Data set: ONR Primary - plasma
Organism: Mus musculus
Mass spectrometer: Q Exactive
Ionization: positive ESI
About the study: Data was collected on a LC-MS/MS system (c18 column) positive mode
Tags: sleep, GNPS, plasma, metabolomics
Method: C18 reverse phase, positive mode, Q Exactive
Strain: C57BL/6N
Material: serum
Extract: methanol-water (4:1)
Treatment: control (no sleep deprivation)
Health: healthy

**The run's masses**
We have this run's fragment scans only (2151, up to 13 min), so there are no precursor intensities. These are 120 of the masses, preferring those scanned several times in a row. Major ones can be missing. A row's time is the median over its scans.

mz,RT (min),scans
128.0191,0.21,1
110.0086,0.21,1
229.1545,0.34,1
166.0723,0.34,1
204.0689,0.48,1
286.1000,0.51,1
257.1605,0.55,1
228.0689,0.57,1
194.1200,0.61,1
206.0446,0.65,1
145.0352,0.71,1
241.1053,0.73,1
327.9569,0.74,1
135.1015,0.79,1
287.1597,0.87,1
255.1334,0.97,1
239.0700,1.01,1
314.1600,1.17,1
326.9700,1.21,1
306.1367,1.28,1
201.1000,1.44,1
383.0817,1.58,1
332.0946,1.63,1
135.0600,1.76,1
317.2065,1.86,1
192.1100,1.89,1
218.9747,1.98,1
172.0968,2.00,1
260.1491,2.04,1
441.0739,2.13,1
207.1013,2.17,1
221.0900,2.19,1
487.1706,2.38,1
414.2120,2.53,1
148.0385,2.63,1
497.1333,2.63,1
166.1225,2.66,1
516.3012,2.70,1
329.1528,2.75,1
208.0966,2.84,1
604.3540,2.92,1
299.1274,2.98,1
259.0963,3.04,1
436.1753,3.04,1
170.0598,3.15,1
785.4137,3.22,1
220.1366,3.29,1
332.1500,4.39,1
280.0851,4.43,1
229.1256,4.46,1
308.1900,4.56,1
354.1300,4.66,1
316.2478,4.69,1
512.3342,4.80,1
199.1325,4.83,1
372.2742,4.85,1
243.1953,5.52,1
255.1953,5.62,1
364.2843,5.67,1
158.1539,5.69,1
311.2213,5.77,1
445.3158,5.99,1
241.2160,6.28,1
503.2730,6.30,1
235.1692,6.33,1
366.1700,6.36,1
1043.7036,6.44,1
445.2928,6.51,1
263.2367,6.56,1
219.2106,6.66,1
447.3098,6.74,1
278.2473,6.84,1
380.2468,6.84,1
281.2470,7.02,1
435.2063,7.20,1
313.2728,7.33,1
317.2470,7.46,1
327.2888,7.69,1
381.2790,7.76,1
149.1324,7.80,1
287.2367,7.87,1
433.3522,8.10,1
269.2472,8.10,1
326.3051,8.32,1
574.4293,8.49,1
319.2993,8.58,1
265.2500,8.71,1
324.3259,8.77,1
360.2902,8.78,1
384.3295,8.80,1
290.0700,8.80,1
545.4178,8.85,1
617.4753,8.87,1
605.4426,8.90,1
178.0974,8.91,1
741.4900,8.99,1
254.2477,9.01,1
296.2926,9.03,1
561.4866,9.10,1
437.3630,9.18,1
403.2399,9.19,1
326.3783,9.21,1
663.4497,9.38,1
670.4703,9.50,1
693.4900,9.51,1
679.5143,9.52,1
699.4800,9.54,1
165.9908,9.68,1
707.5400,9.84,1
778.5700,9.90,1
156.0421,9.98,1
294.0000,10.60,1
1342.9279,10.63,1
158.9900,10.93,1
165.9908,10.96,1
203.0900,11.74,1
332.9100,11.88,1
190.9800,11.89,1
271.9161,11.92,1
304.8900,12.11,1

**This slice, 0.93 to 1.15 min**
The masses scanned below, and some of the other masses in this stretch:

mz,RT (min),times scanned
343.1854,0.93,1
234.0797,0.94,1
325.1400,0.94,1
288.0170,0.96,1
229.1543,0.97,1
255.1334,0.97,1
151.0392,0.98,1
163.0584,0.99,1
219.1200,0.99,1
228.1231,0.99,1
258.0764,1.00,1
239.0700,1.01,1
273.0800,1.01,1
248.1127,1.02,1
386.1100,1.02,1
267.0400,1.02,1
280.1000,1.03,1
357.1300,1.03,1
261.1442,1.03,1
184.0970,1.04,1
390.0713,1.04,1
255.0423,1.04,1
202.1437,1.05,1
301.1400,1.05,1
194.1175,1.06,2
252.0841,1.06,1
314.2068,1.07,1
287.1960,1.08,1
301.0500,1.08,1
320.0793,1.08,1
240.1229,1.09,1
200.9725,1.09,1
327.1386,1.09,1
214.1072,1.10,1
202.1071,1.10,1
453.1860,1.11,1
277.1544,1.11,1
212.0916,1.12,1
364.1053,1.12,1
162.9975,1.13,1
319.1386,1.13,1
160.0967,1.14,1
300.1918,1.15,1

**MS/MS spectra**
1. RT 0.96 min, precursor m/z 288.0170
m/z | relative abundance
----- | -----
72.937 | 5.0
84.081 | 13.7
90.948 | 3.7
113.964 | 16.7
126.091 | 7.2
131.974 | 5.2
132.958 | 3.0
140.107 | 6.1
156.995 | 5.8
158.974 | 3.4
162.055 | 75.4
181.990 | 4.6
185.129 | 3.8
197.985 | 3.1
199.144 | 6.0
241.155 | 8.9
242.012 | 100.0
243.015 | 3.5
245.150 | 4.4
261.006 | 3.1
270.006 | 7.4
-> Ion C10H10NO7S+, likely [M+H]+ of C10H9NO7S; structure open. Confidence 0.93.
Annotated peaks:
  m/z 113.964 C3NO2S+
  m/z 131.974 C3H2NO3S+
  m/z 156.995 C6H5O3S+
  m/z 162.055 C9H8NO2+
  m/z 181.990 C7H4NO3S+
  m/z 242.012 C9H8NO5S+ (CH2O2 lost)
  m/z 270.006 C10H8NO6S+ (H2O lost)
Chance of each structure for C10H9NO7S [M+H]+:
  O=C(O)CC1C(=O)Nc2ccc(OS(=O)(=O)O)cc21 (in silico): 0.11
  not listed: 0.89

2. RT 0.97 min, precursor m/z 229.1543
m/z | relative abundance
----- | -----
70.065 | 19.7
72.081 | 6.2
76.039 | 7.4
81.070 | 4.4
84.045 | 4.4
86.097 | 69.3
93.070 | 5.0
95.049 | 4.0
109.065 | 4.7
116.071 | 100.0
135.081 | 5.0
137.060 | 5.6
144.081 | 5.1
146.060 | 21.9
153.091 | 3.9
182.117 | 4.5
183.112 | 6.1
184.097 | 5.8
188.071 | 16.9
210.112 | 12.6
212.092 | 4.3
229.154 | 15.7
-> Ion C11H21N2O3+, likely [M+H]+ of C11H20N2O3; structure open. Confidence 0.97. Likely class: Carboxylic acids and derivatives.
Annotated peaks:
  m/z 70.065 C4H8N+
  m/z 72.081 C4H10N+
  m/z 76.039 C2H6NO2+
  m/z 81.070 C6H9+
  m/z 84.045 C4H6NO+
  m/z 86.097 C5H12N+
  m/z 93.070 C7H9+
  m/z 109.065 C7H9O+
  m/z 116.071 C5H10NO2+
  m/z 135.081 C9H11O+
  m/z 137.060 C8H9O2+
  m/z 144.081 C10H10N+
  m/z 182.117 C10H16NO2+ (CH5NO lost)
  m/z 183.112 C9H15N2O2+ (C2H6O lost)
  m/z 184.097 C9H14NO3+ (C2H7N lost)
  m/z 229.154 C11H21N2O3+ (precursor)
Chance of each structure for C11H20N2O3 [M+H]+:
  Leucylproline, CC(C)CC(N)C(=O)N1CCCC1C(=O)O: 0.18
  H-Ile-Pro-OH, CCC(C)C(N)C(=O)N1CCCC1C(=O)O: 0.14
  not listed: 0.68

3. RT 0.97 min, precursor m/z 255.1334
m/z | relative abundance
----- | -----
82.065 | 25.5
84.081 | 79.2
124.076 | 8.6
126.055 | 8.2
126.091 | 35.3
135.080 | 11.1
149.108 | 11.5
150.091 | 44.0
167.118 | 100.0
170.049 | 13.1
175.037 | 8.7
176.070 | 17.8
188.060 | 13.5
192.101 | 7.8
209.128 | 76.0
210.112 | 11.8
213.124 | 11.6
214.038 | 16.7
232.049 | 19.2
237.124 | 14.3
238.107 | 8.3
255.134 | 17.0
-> Ion C12H19N2O4+, likely [M+H]+ of C12H18N2O4; structure open. Confidence 0.83.
Annotated peaks:
  m/z 82.065 C5H8N+
  m/z 84.081 C5H10N+
  m/z 124.076 C7H10NO+
  m/z 126.055 C6H8NO2+
  m/z 126.091 C7H12NO+
  m/z 135.080 C9H11O+
  m/z 149.108 C9H13N2+
  m/z 150.091 C9H12NO+
  m/z 167.118 C9H15N2O+ (C3H4O3 lost)
  m/z 176.070 C10H10NO2+
  m/z 192.101 C11H14NO2+ (CH5NO2 lost)
  m/z 209.128 C11H17N2O2+ (CH2O2 lost)
  m/z 210.112 C11H16NO3+ (CH3NO lost)
  m/z 213.124 C10H17N2O3+ (C2H2O lost)
  m/z 237.124 C12H17N2O3+ (H2O lost)
  m/z 238.107 C12H16NO4+ (NH3 lost)
  m/z 255.134 C12H19N2O4+ (precursor)
Chance of each structure for C12H18N2O4 [M+H]+:
  2-acetamido-6-(5-oxo-2H-pyrrol-1-yl)hexanoic acid, CC(=O)NC(CCCCN1CC=CC1=O)C(=O)O: 0.31
  CC#CC(=O)NCCCCC(NC(C)=O)C(=O)O (in silico): 0.03
  not listed: 0.66

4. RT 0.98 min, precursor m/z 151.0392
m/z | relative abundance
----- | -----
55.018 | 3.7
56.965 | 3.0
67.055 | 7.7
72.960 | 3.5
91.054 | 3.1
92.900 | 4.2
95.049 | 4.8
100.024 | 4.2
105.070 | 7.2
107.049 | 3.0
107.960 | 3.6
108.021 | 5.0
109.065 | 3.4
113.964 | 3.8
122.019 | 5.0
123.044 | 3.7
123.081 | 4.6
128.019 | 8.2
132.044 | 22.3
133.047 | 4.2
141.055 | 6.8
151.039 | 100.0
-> Ion formula probably C8H7O3+. Possibly formed in the source.

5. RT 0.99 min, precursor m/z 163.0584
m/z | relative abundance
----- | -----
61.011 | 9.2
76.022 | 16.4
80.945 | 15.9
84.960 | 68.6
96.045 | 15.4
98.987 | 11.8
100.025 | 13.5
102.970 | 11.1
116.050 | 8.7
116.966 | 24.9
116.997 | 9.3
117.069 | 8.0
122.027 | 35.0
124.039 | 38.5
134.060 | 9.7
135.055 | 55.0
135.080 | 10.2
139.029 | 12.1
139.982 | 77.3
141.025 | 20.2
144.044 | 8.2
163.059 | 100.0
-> By mass alone: 117.069 C9H9+, 96.045 C5H6NO+.

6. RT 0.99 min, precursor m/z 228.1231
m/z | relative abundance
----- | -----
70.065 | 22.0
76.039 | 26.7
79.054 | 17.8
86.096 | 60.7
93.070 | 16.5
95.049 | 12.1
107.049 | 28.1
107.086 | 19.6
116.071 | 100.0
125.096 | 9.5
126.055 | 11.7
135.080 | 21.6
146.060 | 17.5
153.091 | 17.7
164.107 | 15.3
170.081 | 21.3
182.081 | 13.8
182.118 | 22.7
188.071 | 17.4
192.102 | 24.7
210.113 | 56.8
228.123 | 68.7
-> The ion is C11H18NO4+. Confidence 1.00. Likely class: Carboxylic acids and derivatives.
Annotated peaks:
  m/z 70.065 C4H8N+
  m/z 76.039 C2H6NO2+
  m/z 79.054 C6H7+
  m/z 86.096 C5H12N+
  m/z 93.070 C7H9+
  m/z 95.049 C6H7O+
  m/z 107.049 C7H7O+
  m/z 107.086 C8H11+
  m/z 116.071 C5H10NO2+
  m/z 125.096 C8H13O+
  m/z 126.055 C6H8NO2+
  m/z 135.080 C9H11O+ (C2H7NO3 lost)
  m/z 146.060 C9H8NO+
  m/z 153.091 C9H13O2+ (C2H5NO2 lost)
  m/z 164.107 C10H14NO+ (CH2O2 + H2O lost)
  m/z 170.081 C8H12NO3+ (C3H6O lost)
  m/z 182.081 C9H12NO3+ (C2H6O lost)
  m/z 182.118 C10H16NO2+ (CH2O2 lost)
  m/z 192.102 C11H14NO2+ (2 H2O lost)
  m/z 210.113 C11H16NO3+ (H2O lost)
  m/z 228.123 C11H18NO4+ (precursor)

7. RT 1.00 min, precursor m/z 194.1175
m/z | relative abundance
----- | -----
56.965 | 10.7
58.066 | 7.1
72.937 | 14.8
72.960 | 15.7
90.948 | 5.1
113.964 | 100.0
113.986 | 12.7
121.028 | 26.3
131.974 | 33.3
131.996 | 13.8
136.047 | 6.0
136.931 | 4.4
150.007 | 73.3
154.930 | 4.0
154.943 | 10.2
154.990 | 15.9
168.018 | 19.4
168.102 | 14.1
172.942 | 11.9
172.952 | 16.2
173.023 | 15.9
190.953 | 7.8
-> Ion C11H16NO2+, likely [M+H]+ of C11H15NO2; structure open. Much of the strong signal is not assigned to this ion.

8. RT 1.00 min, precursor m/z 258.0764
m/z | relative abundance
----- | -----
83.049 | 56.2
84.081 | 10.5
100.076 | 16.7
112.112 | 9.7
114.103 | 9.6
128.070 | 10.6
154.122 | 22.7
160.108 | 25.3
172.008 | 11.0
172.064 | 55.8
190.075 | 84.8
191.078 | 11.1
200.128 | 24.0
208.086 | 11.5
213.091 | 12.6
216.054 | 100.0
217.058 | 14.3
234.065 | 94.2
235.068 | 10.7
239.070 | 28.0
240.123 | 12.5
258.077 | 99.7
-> By mass alone: 160.108 C6H14N3O2+, 114.103 C5H12N3+, 100.076 C5H10NO+, 83.049 C5H7O+.

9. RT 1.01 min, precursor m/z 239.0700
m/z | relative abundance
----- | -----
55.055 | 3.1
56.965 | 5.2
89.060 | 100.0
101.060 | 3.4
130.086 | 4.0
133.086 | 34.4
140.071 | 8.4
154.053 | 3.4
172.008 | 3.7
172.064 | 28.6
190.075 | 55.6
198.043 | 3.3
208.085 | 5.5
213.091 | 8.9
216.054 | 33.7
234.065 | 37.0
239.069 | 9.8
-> By mass alone: 133.086 C6H13O3+, 89.060 C4H9O2+.

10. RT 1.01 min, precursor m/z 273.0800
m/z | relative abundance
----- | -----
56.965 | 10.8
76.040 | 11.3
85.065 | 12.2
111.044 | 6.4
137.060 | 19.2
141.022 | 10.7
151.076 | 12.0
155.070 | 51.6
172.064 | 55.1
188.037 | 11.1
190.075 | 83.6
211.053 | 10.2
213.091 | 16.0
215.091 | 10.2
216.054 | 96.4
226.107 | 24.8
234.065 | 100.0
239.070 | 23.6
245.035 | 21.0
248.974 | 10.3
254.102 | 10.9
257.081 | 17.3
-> By mass alone: 155.070 C8H11O3+, 151.076 C9H11O2+, 137.060 C8H9O2+, 111.044 C6H7O2+, 85.065 C5H9O+, 76.040 C2H6NO2+.

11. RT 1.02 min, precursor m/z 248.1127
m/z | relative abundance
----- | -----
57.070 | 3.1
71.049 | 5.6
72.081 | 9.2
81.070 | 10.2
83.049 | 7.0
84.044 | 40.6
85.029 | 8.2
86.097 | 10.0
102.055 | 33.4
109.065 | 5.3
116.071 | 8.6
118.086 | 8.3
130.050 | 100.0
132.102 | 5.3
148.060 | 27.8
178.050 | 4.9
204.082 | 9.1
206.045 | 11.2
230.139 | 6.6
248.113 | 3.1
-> Ion C10H18NO6+, likely [M+H]+ of C10H17NO6; structure open. Confidence 0.96.
Annotated peaks:
  m/z 71.049 C4H7O+
  m/z 72.081 C4H10N+
  m/z 81.070 C6H9+
  m/z 83.049 C5H7O+
  m/z 84.044 C4H6NO+
  m/z 85.029 C4H5O2+
  m/z 86.097 C5H12N+
  m/z 102.055 C4H8NO2+
  m/z 109.065 C7H9O+
  m/z 116.071 C5H10NO2+
  m/z 118.086 C5H12NO2+
  m/z 130.050 C5H8NO3+
  m/z 132.102 C6H14NO2+
  m/z 148.060 C5H10NO4+
  m/z 178.050 C9H8NO3+
  m/z 248.113 C10H18NO6+ (precursor)

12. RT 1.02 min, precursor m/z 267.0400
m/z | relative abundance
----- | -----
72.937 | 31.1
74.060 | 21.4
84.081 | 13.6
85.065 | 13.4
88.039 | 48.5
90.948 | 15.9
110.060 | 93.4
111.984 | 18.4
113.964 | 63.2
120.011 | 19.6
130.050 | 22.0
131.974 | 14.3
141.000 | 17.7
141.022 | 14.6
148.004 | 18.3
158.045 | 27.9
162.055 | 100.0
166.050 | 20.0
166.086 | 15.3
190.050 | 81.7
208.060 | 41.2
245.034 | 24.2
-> By mass alone: 130.050 C5H8NO3+, 88.039 C3H6NO2+, 74.060 C3H8NO+.

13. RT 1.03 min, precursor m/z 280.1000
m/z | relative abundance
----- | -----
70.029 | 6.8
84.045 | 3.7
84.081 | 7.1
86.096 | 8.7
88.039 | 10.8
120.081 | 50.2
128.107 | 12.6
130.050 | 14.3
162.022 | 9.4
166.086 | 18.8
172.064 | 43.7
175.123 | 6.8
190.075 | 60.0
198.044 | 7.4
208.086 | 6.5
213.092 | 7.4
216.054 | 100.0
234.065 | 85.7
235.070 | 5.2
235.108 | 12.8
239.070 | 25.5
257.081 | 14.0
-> By mass alone: 166.086 C9H12NO2+, 130.050 C5H8NO3+, 128.107 C7H14NO+, 120.081 C8H10N+, 88.039 C3H6NO2+, 86.096 C5H12N+, 84.081 C5H10N+, 70.029 C3H4NO+.

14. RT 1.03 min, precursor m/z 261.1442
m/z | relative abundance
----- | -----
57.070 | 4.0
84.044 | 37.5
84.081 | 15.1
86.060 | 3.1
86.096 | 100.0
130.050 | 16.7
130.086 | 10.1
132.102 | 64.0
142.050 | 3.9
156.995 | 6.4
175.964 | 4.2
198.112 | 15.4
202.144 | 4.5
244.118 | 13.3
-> C11H20N2O5, seen as [M+H]+. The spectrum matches gamma-Glutamylleucine, CC(C)CC(N=C(O)CCC(N)C(=O)O)C(=O)O (MSI level 2). Regioisomers cannot be ruled out by MS2.
Annotated peaks:
  m/z 84.044 C4H6NO+
  m/z 86.060 C4H8NO+
  m/z 86.096 C5H12N+
  m/z 130.050 C5H8NO3+
  m/z 132.102 C6H14NO2+
  m/z 142.050 C6H8NO3+
  m/z 198.112 C10H16NO3+ (CH5NO2 lost)
  m/z 244.118 C11H18NO5+ (NH3 lost)

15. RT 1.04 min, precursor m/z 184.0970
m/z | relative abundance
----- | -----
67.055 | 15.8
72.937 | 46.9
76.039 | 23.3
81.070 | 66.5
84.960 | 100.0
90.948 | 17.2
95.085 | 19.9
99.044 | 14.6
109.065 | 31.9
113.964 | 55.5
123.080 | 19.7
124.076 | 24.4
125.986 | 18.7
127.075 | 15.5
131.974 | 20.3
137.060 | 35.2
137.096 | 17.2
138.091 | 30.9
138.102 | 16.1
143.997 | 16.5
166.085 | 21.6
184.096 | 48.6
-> Ion formula probably C9H14NO3+.

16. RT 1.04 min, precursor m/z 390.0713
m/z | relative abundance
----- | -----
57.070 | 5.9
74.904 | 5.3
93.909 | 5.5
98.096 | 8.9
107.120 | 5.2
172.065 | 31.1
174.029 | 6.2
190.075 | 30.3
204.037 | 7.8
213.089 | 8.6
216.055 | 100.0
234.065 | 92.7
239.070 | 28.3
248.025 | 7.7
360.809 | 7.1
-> Tentative formulas, best first: C15H15F3N3O4S+ 0.87. If right, neutral C15H14F3N3O4S, [M+H]+. If C15H15F3N3O4S+: assigned ions: 204.037 C10H4F2N3+, 98.096 C6H12N+, 57.070 C4H9+.

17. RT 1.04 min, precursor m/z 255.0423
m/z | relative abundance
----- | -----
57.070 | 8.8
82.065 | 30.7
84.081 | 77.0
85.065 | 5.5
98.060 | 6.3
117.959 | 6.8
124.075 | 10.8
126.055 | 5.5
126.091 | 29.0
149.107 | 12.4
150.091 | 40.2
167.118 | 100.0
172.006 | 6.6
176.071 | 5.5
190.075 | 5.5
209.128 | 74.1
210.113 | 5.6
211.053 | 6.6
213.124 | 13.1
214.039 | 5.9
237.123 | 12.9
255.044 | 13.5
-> By mass alone: 126.055 C6H8NO2+, 124.075 C7H10NO+, 98.060 C5H8NO+, 85.065 C5H9O+, 82.065 C5H8N+, 57.070 C4H9+.

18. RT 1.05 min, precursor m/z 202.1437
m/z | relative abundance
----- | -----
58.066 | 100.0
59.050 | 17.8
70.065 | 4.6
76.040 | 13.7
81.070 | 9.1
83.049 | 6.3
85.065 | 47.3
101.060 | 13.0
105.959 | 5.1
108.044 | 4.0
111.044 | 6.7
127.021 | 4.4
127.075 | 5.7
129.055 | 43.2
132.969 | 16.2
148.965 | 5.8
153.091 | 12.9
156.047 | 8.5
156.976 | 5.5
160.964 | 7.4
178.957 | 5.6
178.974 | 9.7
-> The ion is C10H20NO3+. Confidence 0.99.
Annotated peaks:
  m/z 58.066 C3H8N+
  m/z 59.050 C3H7O+
  m/z 70.065 C4H8N+
  m/z 76.040 C2H6NO2+
  m/z 81.070 C6H9+
  m/z 83.049 C5H7O+
  m/z 85.065 C5H9O+
  m/z 101.060 C5H9O2+
  m/z 108.044 C6H6NO+
  m/z 111.044 C6H7O2+
  m/z 127.075 C7H11O2+ (C3H9NO lost)
  m/z 129.055 C6H9O3+ (C4H11N lost)
  m/z 153.091 C9H13O2+

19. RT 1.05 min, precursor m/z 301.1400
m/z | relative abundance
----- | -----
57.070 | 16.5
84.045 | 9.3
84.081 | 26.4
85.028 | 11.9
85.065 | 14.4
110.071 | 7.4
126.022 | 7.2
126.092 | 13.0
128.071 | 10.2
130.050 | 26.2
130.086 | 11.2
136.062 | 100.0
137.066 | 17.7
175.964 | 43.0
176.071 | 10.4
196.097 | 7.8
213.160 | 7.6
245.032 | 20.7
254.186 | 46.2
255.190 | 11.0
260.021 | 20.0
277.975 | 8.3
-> By mass alone: 136.062 C5H6N5+, 130.086 C6H12NO2+, 130.050 C5H8NO3+, 128.071 C6H10NO2+, 126.092 C7H12NO+, 110.071 C5H8N3+, 85.065 C5H9O+, 85.028 C4H5O2+, 84.081 C5H10N+, 84.045 C4H6NO+, 57.070 C4H9+.

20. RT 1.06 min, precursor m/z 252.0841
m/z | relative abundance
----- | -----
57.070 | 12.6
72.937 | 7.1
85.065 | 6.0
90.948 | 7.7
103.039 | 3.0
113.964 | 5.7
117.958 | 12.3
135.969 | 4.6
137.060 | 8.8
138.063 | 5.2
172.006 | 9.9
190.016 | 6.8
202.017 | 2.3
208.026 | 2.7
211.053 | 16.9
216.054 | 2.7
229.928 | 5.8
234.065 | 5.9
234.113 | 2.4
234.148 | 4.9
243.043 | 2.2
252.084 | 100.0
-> The ion is C10H15NNaO5+. Another ion of the same compound would help confirm this.

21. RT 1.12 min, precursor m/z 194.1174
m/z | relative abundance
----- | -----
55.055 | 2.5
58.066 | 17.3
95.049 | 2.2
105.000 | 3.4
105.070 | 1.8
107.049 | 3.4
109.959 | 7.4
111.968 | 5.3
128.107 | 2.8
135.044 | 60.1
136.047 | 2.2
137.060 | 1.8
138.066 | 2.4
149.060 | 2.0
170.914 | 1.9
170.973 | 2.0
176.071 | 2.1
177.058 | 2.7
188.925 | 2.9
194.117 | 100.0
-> [M]+ of C11H16NO2; a weak lead is (4-carboxyphenyl)methyl-trimethylazanium, C[N+](C)(C)Cc1ccc(C(=O)O)cc1 or something close to it. Confidence 0.52.
Annotated peaks:
  m/z 55.055 C4H7+
  m/z 58.066 C3H8N+
  m/z 107.049 C7H7O+ (C4H9NO lost)
  m/z 128.107 C7H14NO+ (C4H2O lost)
  m/z 135.044 C8H7O2+ (C3H9N lost)
  m/z 194.117 C11H16NO2+ (precursor)
Chance of each structure for C11H16NO2 [M]+:
  (4-carboxyphenyl)methyl-trimethylazanium, C[N+](C)(C)Cc1ccc(C(=O)O)cc1: 0.46
  (3-carboxyphenyl)methyl-trimethylazanium, C[N+](C)(C)Cc1cccc(C(=O)O)c1: 0.06
  not listed: 0.48

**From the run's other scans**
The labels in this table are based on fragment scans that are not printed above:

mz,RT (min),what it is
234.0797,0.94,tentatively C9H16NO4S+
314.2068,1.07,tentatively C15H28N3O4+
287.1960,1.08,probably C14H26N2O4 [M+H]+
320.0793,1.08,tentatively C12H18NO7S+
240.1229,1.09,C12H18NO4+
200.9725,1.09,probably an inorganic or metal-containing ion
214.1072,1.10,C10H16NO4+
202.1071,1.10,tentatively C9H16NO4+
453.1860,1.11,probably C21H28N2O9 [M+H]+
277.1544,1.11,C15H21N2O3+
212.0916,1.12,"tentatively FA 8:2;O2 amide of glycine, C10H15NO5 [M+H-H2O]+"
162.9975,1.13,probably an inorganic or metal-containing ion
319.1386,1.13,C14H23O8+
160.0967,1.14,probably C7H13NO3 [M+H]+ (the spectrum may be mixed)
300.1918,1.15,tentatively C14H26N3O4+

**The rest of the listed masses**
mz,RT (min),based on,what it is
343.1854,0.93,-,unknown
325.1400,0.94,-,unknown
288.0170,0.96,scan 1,probably C10H9NO7S [M+H]+
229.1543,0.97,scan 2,probably C11H20N2O3 [M+H]+
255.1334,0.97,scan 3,probably C12H18N2O4 [M+H]+
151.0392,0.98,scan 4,tentatively C8H7O3+
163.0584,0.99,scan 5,unknown
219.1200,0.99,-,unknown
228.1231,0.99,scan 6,C11H18NO4+
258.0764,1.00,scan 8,unknown
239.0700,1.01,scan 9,unknown
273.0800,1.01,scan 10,unknown
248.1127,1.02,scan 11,probably C10H17NO6 [M+H]+
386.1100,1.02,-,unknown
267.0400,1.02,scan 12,unknown
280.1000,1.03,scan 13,unknown
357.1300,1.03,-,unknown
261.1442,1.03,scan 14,"putatively gamma-Glutamylleucine or an isomer, C11H20N2O5 [M+H]+"
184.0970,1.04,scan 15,tentatively C9H14NO3+
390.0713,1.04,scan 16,unknown
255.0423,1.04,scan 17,unknown
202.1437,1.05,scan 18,C10H20NO3+
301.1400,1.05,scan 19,unknown
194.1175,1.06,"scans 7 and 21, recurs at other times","tentatively (4-carboxyphenyl)methyl-trimethylazanium or an isomer, C11H16NO2 [M]+, usually a lab contaminant (perhaps background, or a peak's tail)"
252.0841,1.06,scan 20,probably C10H15NNaO5+
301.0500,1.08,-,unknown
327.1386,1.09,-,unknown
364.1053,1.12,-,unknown